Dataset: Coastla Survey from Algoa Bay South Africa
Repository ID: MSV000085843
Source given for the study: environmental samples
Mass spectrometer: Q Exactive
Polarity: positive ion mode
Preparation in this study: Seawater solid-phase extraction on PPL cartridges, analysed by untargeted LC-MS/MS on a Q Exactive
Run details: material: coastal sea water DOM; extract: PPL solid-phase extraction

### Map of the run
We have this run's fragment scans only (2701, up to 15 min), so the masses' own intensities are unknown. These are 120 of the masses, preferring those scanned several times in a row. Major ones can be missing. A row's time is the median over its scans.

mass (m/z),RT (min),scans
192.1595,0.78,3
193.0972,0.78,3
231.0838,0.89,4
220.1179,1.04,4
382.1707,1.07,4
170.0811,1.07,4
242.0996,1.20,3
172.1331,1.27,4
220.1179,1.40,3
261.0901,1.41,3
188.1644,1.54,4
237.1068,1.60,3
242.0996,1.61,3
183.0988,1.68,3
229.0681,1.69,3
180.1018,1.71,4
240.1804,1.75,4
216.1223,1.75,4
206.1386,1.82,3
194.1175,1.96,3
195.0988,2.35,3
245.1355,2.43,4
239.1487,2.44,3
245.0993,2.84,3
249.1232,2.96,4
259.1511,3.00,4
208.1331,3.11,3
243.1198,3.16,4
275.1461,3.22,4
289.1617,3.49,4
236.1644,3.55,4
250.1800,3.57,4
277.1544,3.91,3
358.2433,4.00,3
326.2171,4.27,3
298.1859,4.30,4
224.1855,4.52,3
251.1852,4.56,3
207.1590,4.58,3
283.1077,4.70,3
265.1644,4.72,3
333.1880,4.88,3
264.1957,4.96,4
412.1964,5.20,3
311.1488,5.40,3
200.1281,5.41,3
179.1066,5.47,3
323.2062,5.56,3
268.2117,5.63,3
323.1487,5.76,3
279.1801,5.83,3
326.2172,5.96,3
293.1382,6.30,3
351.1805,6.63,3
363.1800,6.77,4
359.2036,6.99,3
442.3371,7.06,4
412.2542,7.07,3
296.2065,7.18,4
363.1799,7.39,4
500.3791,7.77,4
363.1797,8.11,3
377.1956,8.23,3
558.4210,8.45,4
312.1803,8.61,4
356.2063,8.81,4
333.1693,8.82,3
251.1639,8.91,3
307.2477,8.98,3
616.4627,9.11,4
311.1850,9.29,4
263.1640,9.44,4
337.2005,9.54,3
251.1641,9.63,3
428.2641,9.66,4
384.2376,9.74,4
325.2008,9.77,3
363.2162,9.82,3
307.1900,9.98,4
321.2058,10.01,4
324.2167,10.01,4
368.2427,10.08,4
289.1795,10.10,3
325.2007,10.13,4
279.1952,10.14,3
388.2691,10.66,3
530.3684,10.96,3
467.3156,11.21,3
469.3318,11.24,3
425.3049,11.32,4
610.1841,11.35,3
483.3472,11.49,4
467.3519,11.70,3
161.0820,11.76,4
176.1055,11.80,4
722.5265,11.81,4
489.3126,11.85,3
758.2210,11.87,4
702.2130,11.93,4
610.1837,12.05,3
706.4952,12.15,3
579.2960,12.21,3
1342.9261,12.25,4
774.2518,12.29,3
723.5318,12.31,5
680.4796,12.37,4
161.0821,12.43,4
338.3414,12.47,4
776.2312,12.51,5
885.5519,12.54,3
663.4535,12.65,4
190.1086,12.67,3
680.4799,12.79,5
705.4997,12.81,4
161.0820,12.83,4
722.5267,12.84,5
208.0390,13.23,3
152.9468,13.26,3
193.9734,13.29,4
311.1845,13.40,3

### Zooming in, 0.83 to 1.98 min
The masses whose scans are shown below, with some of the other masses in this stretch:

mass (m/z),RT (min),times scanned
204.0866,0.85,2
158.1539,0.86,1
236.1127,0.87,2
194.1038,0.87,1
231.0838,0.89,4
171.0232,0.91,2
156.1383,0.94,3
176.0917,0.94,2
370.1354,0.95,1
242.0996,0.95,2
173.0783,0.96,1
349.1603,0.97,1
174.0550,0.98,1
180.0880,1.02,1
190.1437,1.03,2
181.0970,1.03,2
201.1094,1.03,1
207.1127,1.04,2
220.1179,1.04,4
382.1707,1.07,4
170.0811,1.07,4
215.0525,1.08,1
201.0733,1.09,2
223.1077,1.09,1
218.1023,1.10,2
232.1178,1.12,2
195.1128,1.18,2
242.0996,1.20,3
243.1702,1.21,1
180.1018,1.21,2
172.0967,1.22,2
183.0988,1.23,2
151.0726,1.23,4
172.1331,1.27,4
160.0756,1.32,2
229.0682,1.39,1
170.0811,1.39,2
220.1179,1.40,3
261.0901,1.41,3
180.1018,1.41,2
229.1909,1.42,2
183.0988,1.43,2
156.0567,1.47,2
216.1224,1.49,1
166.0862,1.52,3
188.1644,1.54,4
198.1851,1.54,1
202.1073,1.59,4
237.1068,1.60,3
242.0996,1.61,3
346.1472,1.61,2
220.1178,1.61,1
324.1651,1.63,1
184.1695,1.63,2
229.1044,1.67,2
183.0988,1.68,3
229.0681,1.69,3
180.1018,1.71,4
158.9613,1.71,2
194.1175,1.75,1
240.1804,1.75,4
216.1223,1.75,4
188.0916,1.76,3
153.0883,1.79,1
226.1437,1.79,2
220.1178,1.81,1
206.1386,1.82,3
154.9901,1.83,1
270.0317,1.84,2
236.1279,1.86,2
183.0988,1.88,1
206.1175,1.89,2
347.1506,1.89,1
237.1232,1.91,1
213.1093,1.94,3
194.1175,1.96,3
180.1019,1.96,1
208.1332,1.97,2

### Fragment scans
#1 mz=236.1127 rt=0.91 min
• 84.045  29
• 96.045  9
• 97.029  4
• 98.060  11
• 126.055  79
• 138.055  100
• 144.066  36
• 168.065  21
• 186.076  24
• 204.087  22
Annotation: [M+H]+ of C9H17NO6; probably Methyl 2-acetamido-2-deoxy-glucopyranoside, COC1OC(CO)C(O)C(O)C1NC(C)=O or a near isomer. (p = 0.78).
Peak formulas, by exact mass:
- 84.045: C4H6NO+
- 96.045: C5H6NO+
- 97.029: C5H5O2+
- 98.060: C5H8NO+
- 126.055: C6H8NO2+
- 138.055: C7H8NO2+
- 144.066: C6H10NO3+
- 168.065: C8H10NO3+
- 186.076: C8H12NO4+
- 204.087: C8H14NO5+

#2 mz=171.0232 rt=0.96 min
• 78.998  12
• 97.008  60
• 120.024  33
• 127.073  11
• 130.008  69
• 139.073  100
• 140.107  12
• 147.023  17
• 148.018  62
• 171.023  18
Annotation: No confident match or formula.

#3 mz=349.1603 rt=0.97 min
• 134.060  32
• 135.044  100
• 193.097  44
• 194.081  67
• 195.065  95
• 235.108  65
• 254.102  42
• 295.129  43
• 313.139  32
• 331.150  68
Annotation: Ion C14H25N2O8+, likely [M+H]+ of C14H24N2O8; structure open. (p = 0.90).
Peak formulas, by exact mass:
- 134.060: C8H8NO+
- 135.044: C8H7O2+
- 235.108: C12H15N2O3+
- 254.102: C12H16NO5+
- 295.129: C14H19N2O5+
- 313.139: C14H21N2O6+
- 331.150: C14H23N2O7+

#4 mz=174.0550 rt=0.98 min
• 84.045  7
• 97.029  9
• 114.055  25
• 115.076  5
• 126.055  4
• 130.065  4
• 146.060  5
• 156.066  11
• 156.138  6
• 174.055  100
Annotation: Ion C10H8NO2+, likely [M+H]+ of C10H7NO2; structure open.

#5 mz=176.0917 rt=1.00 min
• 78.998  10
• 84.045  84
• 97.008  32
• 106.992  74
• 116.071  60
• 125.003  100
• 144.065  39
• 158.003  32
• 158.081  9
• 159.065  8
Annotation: Ion C7H14NO4+, likely [M+H]+ of C7H13NO4; structure open. Some main peaks are unassigned, so the spectrum may be mixed.

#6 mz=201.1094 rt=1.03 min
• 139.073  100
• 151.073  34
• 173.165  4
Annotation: Best ion formula, uncertain: C6H13N6O2+. (p = 0.82).
Structure candidates for C6H12N6O2 [M+H]+, most likely first:
- COCNc1nc(N)nc(NCO)n1 (0.41)
- other (0.59)

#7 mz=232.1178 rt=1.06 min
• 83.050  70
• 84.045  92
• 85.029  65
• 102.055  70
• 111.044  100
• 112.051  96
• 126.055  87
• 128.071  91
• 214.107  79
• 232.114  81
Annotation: Neutral losses: H2O to 214.107. By mass alone: 128.071 C6H10NO2+, 126.055 C6H8NO2+, 112.051 C4H6N3O+, 111.044 C6H7O2+, 102.055 C4H8NO2+.

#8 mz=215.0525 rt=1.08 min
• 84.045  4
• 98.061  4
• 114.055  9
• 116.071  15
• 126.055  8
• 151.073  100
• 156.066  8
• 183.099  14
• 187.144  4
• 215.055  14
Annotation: Unassigned.

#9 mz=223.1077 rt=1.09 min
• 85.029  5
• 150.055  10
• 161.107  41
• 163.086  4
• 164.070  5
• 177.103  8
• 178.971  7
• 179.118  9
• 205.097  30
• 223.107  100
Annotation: Ion C11H15N2O3+, likely [M+H]+ of C11H14N2O3; structure open. (p = 0.75).
Peak formulas, by exact mass:
- 85.029: C4H5O2+
- 150.055: C8H8NO2+
- 161.107: C10H13N2+
- 163.086: C9H11N2O+
- 164.070: C9H10NO2+
- 177.103: C10H13N2O+
- 179.118: C10H15N2O+
- 205.097: C11H13N2O2+
- 223.107: C11H15N2O3+ (precursor)

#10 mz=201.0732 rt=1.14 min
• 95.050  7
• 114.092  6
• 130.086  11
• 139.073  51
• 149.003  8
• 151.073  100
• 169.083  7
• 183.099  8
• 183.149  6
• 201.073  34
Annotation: Best ion formula, uncertain: C7H14NaO5+.

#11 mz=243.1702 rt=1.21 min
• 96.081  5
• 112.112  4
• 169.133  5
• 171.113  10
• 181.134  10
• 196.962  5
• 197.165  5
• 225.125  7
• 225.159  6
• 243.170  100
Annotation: Best ion formula, uncertain: C12H23N2O3+. (p = 0.85).
Peak formulas, by exact mass:
- 96.081: C6H10N+
- 112.112: C7H14N+
- 169.133: C9H17N2O+
- 171.113: C8H15N2O2+
- 181.134: C10H17N2O+
- 197.165: C11H21N2O+
- 225.159: C12H21N2O2+
- 243.170: C12H23N2O3+ (precursor)

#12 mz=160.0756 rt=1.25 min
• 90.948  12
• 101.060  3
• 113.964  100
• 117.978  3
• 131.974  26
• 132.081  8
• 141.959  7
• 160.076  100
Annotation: Best ion formula, uncertain: C10H10NO+. May be an in-source fragment. Some main peaks are unassigned, so the spectrum may be mixed.

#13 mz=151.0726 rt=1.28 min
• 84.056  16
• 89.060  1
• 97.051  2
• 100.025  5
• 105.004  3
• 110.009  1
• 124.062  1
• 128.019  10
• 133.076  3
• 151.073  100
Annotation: By mass alone: 97.051 C3H5N4+.

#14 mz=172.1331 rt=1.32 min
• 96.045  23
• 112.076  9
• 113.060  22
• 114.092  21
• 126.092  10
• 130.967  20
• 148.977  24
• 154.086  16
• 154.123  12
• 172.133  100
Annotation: Ion C9H18NO2+, likely [M+H]+ of C9H17NO2; structure open.

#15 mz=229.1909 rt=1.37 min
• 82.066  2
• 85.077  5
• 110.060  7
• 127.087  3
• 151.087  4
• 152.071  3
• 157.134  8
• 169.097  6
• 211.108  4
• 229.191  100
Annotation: Best ion formula, uncertain: C12H25N2O2+. (p = 0.52).
Peak formulas, by exact mass:
- 82.066: C5H8N+
- 85.077: C4H9N2+
- 110.060: C6H8NO+
- 127.087: C6H11N2O+
- 157.134: C8H17N2O+
- 229.191: C12H25N2O2+ (precursor)

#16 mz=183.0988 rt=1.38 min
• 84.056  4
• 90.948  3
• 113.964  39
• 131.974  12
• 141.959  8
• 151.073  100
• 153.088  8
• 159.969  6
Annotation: Best ion formula, uncertain: C6H11N6O+. This ion alone may not settle the call. (p = 0.80)

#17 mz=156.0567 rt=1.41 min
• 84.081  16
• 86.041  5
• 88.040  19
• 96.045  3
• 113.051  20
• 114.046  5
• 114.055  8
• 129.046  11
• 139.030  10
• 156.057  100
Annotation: Best ion formula, uncertain: C6H7FN3O+.

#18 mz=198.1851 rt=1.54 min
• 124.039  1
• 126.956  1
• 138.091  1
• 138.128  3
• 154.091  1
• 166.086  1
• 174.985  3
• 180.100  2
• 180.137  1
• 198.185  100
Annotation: By mass alone: 138.128 C9H16N+.

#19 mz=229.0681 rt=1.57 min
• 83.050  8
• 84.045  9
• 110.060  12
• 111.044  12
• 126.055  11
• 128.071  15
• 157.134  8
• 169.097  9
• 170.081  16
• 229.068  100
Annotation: By mass alone: 126.055 C6H8NO2+, 110.060 C6H8NO+.

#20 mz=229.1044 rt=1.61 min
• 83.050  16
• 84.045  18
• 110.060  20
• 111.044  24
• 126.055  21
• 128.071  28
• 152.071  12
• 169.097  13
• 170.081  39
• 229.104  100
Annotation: Best ion formula, uncertain: C9H18NaO5+. This spectrum alone may not be enough to confirm it.

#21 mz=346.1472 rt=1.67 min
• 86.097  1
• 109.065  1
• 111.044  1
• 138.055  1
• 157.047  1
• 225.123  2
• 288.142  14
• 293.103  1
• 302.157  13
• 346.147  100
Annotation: Ion C13H25NNaO8+, likely [M+Na]+ of C13H25NO8; structure open. This ion alone may not settle the call. (p = 0.72).
Peak formulas, by exact mass:
- 86.097: C5H12N+
- 109.065: C7H9O+
- 111.044: C6H7O2+
- 138.055: C7H8NO2+
- 157.047: C5H10NaO4+
- 288.142: C11H23NNaO6+
- 302.157: C12H25NNaO6+
- 346.147: C13H25NNaO8+ (precursor)

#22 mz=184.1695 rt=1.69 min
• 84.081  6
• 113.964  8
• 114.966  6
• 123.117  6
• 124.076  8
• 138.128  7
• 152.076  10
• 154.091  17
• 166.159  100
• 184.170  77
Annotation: Ion C11H22NO+, likely [M+H]+ of C11H21NO; structure open. (p = 0.83).
Peak formulas, by exact mass:
- 84.081: C5H10N+
- 123.117: C9H15+
- 138.128: C9H16N+
- 166.159: C11H20N+
- 184.170: C11H22NO+ (precursor)

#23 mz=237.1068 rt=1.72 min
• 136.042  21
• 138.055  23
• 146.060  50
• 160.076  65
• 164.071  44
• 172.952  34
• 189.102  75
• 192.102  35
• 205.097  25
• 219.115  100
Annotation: Composition C7H14N6NaO2+; not identified further. This ion alone may not settle the call.

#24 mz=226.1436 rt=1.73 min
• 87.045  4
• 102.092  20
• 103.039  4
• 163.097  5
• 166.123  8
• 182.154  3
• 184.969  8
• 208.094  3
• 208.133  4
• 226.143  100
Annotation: Ion C12H20NO3+, likely [M+H]+ of C12H19NO3; structure open. (p = 0.82).
Peak formulas, by exact mass:
- 87.045: C4H7O2+
- 102.092: C5H12NO+
- 103.039: C4H7O3+
- 166.123: C10H16NO+
- 182.154: C11H20NO+
- 208.133: C12H18NO2+
- 226.143: C12H20NO3+ (precursor)

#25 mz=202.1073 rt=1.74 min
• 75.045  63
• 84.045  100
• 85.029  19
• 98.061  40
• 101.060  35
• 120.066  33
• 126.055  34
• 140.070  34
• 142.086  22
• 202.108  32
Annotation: Composition C9H16NO4+; not identified further. (p = 1.00).
Peak formulas, by exact mass:
- 75.045: C3H7O2+
- 84.045: C4H6NO+
- 85.029: C4H5O2+
- 98.061: C5H8NO+
- 101.060: C5H9O2+
- 120.066: C4H10NO3+
- 126.055: C6H8NO2+
- 140.070: C7H10NO2+
- 142.086: C7H12NO2+
- 202.108: C9H16NO4+ (precursor)

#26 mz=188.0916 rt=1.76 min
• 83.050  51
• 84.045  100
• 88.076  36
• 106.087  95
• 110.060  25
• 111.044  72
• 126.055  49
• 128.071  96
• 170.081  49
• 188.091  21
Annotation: Composition C8H14NO4+; not identified further. May be an in-source fragment. (p = 1.00).
Peak formulas, by exact mass:
- 83.050: C5H7O+
- 84.045: C4H6NO+
- 88.076: C4H10NO+
- 106.087: C4H12NO2+
- 110.060: C6H8NO+
- 111.044: C6H7O2+
- 126.055: C6H8NO2+
- 128.071: C6H10NO2+
- 170.081: C8H12NO3+
- 188.091: C8H14NO4+ (precursor)

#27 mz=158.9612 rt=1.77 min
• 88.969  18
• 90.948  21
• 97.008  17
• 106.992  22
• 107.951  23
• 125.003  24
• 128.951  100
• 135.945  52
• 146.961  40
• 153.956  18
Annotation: Reads as iron adduct ion (FeC3H5NO3+). (p = 0.97)

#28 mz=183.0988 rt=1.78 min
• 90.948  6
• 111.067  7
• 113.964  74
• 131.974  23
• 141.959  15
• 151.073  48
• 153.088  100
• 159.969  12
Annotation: Best ion formula, uncertain: C6H11N6O+. This ion alone may not settle the call. (p = 0.78).
Peak formulas, by exact mass:
- 111.067: C4H7N4+

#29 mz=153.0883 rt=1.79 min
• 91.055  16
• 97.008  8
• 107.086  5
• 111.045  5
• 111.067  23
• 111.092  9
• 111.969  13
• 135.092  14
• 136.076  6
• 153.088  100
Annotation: Best ion formula, uncertain: C5H9N6+. May be an in-source fragment.

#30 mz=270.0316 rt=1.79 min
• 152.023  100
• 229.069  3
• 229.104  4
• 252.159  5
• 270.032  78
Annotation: [M+Na]+ of C8H10FN3O3S, probably Emtricitabine, Nc1nc(=O)n(C2CSC(CO)O2)cc1F. (p = 0.78).
Structure candidates for C8H10FN3O3S [M+Na]+, most likely first:
- Emtricitabine, Nc1nc(=O)n(C2CSC(CO)O2)cc1F (0.78)
- Nc1nc(=O)n(C2(CO)OCCS2)cc1F (0.06)
- other (0.16)
Peak formulas, by exact mass:
- 152.023: C4H4FN3NaO+
- 270.032: C8H10FN3NaO3S+ (precursor)

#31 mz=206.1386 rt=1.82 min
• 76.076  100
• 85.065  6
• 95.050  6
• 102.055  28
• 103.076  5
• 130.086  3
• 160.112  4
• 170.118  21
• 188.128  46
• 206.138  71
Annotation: [M+H]+, C9H19NO4, CC(C)(CO)C(O)C(=O)NCCCO, Dexpanthenol [level 2].
Peak formulas, by exact mass:
- 76.076: C3H10NO+
- 85.065: C5H9O+
- 95.050: C6H7O+
- 102.055: C4H8NO2+
- 103.076: C5H11O2+
- 170.118: C9H16NO2+
- 188.128: C9H18NO3+
- 206.138: C9H20NO4+ (precursor)

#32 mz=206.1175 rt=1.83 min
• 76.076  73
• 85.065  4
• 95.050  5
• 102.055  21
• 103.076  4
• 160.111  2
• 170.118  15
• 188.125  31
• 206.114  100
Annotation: By mass alone: 102.055 C4H8NO2+, 95.050 C6H7O+.

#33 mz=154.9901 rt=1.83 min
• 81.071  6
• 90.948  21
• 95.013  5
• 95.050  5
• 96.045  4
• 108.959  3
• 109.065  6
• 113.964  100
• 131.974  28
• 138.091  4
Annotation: Reads as iron adduct ion (FeC4H7N2O+). (p = 0.92)

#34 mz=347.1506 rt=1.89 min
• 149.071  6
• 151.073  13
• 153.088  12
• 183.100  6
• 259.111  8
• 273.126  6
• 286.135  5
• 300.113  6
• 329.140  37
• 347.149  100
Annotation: Best ion formula, uncertain: C20H19N4O2+. This scan alone may not settle the call. (p = 0.68).
Peak formulas, by exact mass:
- 149.071: C8H9N2O+
- 183.100: C8H13N3O2+•
- 259.111: C17H13N3+•
- 273.126: C18H15N3+•
- 300.113: C19H14N3O+
- 329.140: C20H17N4O+
- 347.149: C20H19N4O2+ (precursor)

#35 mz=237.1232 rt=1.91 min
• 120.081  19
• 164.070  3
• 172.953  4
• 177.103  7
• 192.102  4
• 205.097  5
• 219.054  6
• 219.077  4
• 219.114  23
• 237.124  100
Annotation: Composition C12H17N2O3+; not identified further. (p = 1.00).
Peak formulas, by exact mass:
- 120.081: C8H10N+
- 164.070: C9H10NO2+
- 177.103: C10H13N2O+
- 192.102: C11H14NO2+
- 205.097: C11H13N2O2+
- 237.124: C12H17N2O3+ (precursor)

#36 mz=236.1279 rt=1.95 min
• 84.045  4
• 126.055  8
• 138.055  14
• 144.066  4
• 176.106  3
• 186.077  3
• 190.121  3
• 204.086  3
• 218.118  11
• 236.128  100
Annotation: Composition C13H18NO3+; not identified further. (p = 0.99).
Peak formulas, by exact mass:
- 84.045: C4H6NO+
- 126.055: C6H8NO2+
- 138.055: C7H8NO2+
- 144.066: C6H10NO3+
- 218.118: C13H16NO2+
- 236.128: C13H18NO3+ (precursor)

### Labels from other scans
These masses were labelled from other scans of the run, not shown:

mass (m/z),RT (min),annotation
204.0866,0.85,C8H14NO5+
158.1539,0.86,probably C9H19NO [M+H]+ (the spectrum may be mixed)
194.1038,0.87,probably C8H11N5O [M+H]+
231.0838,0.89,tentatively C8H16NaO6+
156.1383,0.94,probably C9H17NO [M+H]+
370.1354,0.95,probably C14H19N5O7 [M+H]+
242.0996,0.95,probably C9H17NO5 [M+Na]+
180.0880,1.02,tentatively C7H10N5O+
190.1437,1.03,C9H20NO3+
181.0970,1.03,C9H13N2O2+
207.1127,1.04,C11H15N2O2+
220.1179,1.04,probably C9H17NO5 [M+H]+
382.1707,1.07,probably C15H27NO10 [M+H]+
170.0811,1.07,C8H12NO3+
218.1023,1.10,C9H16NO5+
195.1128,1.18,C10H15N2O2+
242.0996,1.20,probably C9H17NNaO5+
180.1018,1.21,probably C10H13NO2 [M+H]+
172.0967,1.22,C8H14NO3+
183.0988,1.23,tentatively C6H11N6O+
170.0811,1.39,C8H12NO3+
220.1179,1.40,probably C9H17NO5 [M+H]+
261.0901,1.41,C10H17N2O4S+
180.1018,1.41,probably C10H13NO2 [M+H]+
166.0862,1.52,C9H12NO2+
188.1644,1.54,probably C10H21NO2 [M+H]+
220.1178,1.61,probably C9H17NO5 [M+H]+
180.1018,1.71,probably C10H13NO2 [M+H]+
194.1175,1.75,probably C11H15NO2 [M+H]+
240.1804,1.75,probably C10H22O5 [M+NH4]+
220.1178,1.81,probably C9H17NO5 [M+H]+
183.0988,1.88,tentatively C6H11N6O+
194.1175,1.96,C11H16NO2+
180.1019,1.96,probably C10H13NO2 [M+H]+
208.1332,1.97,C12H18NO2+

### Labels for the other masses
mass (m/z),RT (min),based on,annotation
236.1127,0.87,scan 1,"likely Methyl 2-acetamido-2-deoxy-glucopyranoside or an isomer, C9H17NO6 [M+H]+"
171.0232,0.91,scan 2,unlabelled
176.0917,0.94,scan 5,probably C7H13NO4 [M+H]+ (the spectrum may be mixed)
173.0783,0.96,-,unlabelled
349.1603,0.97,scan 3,probably C14H24N2O8 [M+H]+
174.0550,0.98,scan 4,probably C10H7NO2 [M+H]+
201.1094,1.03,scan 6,tentatively C6H13N6O2+
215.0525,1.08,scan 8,unlabelled
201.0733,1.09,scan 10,tentatively C7H14NaO5+
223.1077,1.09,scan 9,probably C11H14N2O3 [M+H]+
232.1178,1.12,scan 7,unlabelled
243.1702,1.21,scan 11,tentatively C12H23N2O3+
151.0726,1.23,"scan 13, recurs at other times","unlabelled (perhaps background, or a peak's tail)"
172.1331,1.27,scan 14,probably C9H17NO2 [M+H]+
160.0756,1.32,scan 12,tentatively C10H10NO+ (the spectrum may be mixed)
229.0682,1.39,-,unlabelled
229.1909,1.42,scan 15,tentatively C12H25N2O2+
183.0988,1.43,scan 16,tentatively C6H11N6O+
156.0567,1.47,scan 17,tentatively C6H7FN3O+
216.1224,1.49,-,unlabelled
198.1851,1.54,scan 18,unlabelled
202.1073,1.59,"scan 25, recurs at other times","C9H16NO4+ (perhaps background, or a peak's tail)"
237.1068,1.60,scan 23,probably C7H14N6NaO2+
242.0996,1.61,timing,probably [M+Na]+ of the molecule that gives 220.1178 (C9H17NO5)
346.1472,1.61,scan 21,probably C13H25NO8 [M+Na]+
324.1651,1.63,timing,probably [M+H]+ of the molecule that gives 346.1472 (C13H25NO8)
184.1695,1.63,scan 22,probably C11H21NO [M+H]+
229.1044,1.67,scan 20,tentatively C9H18NaO5+
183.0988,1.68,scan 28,tentatively C6H11N6O+
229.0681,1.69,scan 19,unlabelled
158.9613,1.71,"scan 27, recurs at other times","probably an iron adduct ion (perhaps background, or a peak's tail)"
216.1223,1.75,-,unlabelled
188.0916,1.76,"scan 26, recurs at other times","C8H14NO4+ (perhaps background, or a peak's tail)"
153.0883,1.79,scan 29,tentatively C5H9N6+
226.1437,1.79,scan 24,probably C12H19NO3 [M+H]+
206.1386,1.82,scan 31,"putatively Dexpanthenol, C9H19NO4 [M+H]+"
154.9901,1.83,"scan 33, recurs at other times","probably an iron adduct ion (perhaps background, or a peak's tail)"
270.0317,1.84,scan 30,"likely Emtricitabine, C8H10FN3O3S [M+Na]+"
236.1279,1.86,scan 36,C13H18NO3+
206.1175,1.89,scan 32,unlabelled
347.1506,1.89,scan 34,tentatively C20H19N4O2+
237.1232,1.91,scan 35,C12H17N2O3+
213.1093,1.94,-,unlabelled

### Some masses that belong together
- At 1.61 min, 2 masses probably come from one molecule, C13H25NO8: 346.1472 [M+Na]+ and 324.1651 [M+H]+.
- At 1.61 min, 2 masses probably come from one molecule, C9H17NO5: 220.1178 [M+H]+ and 242.0996 [M+Na]+.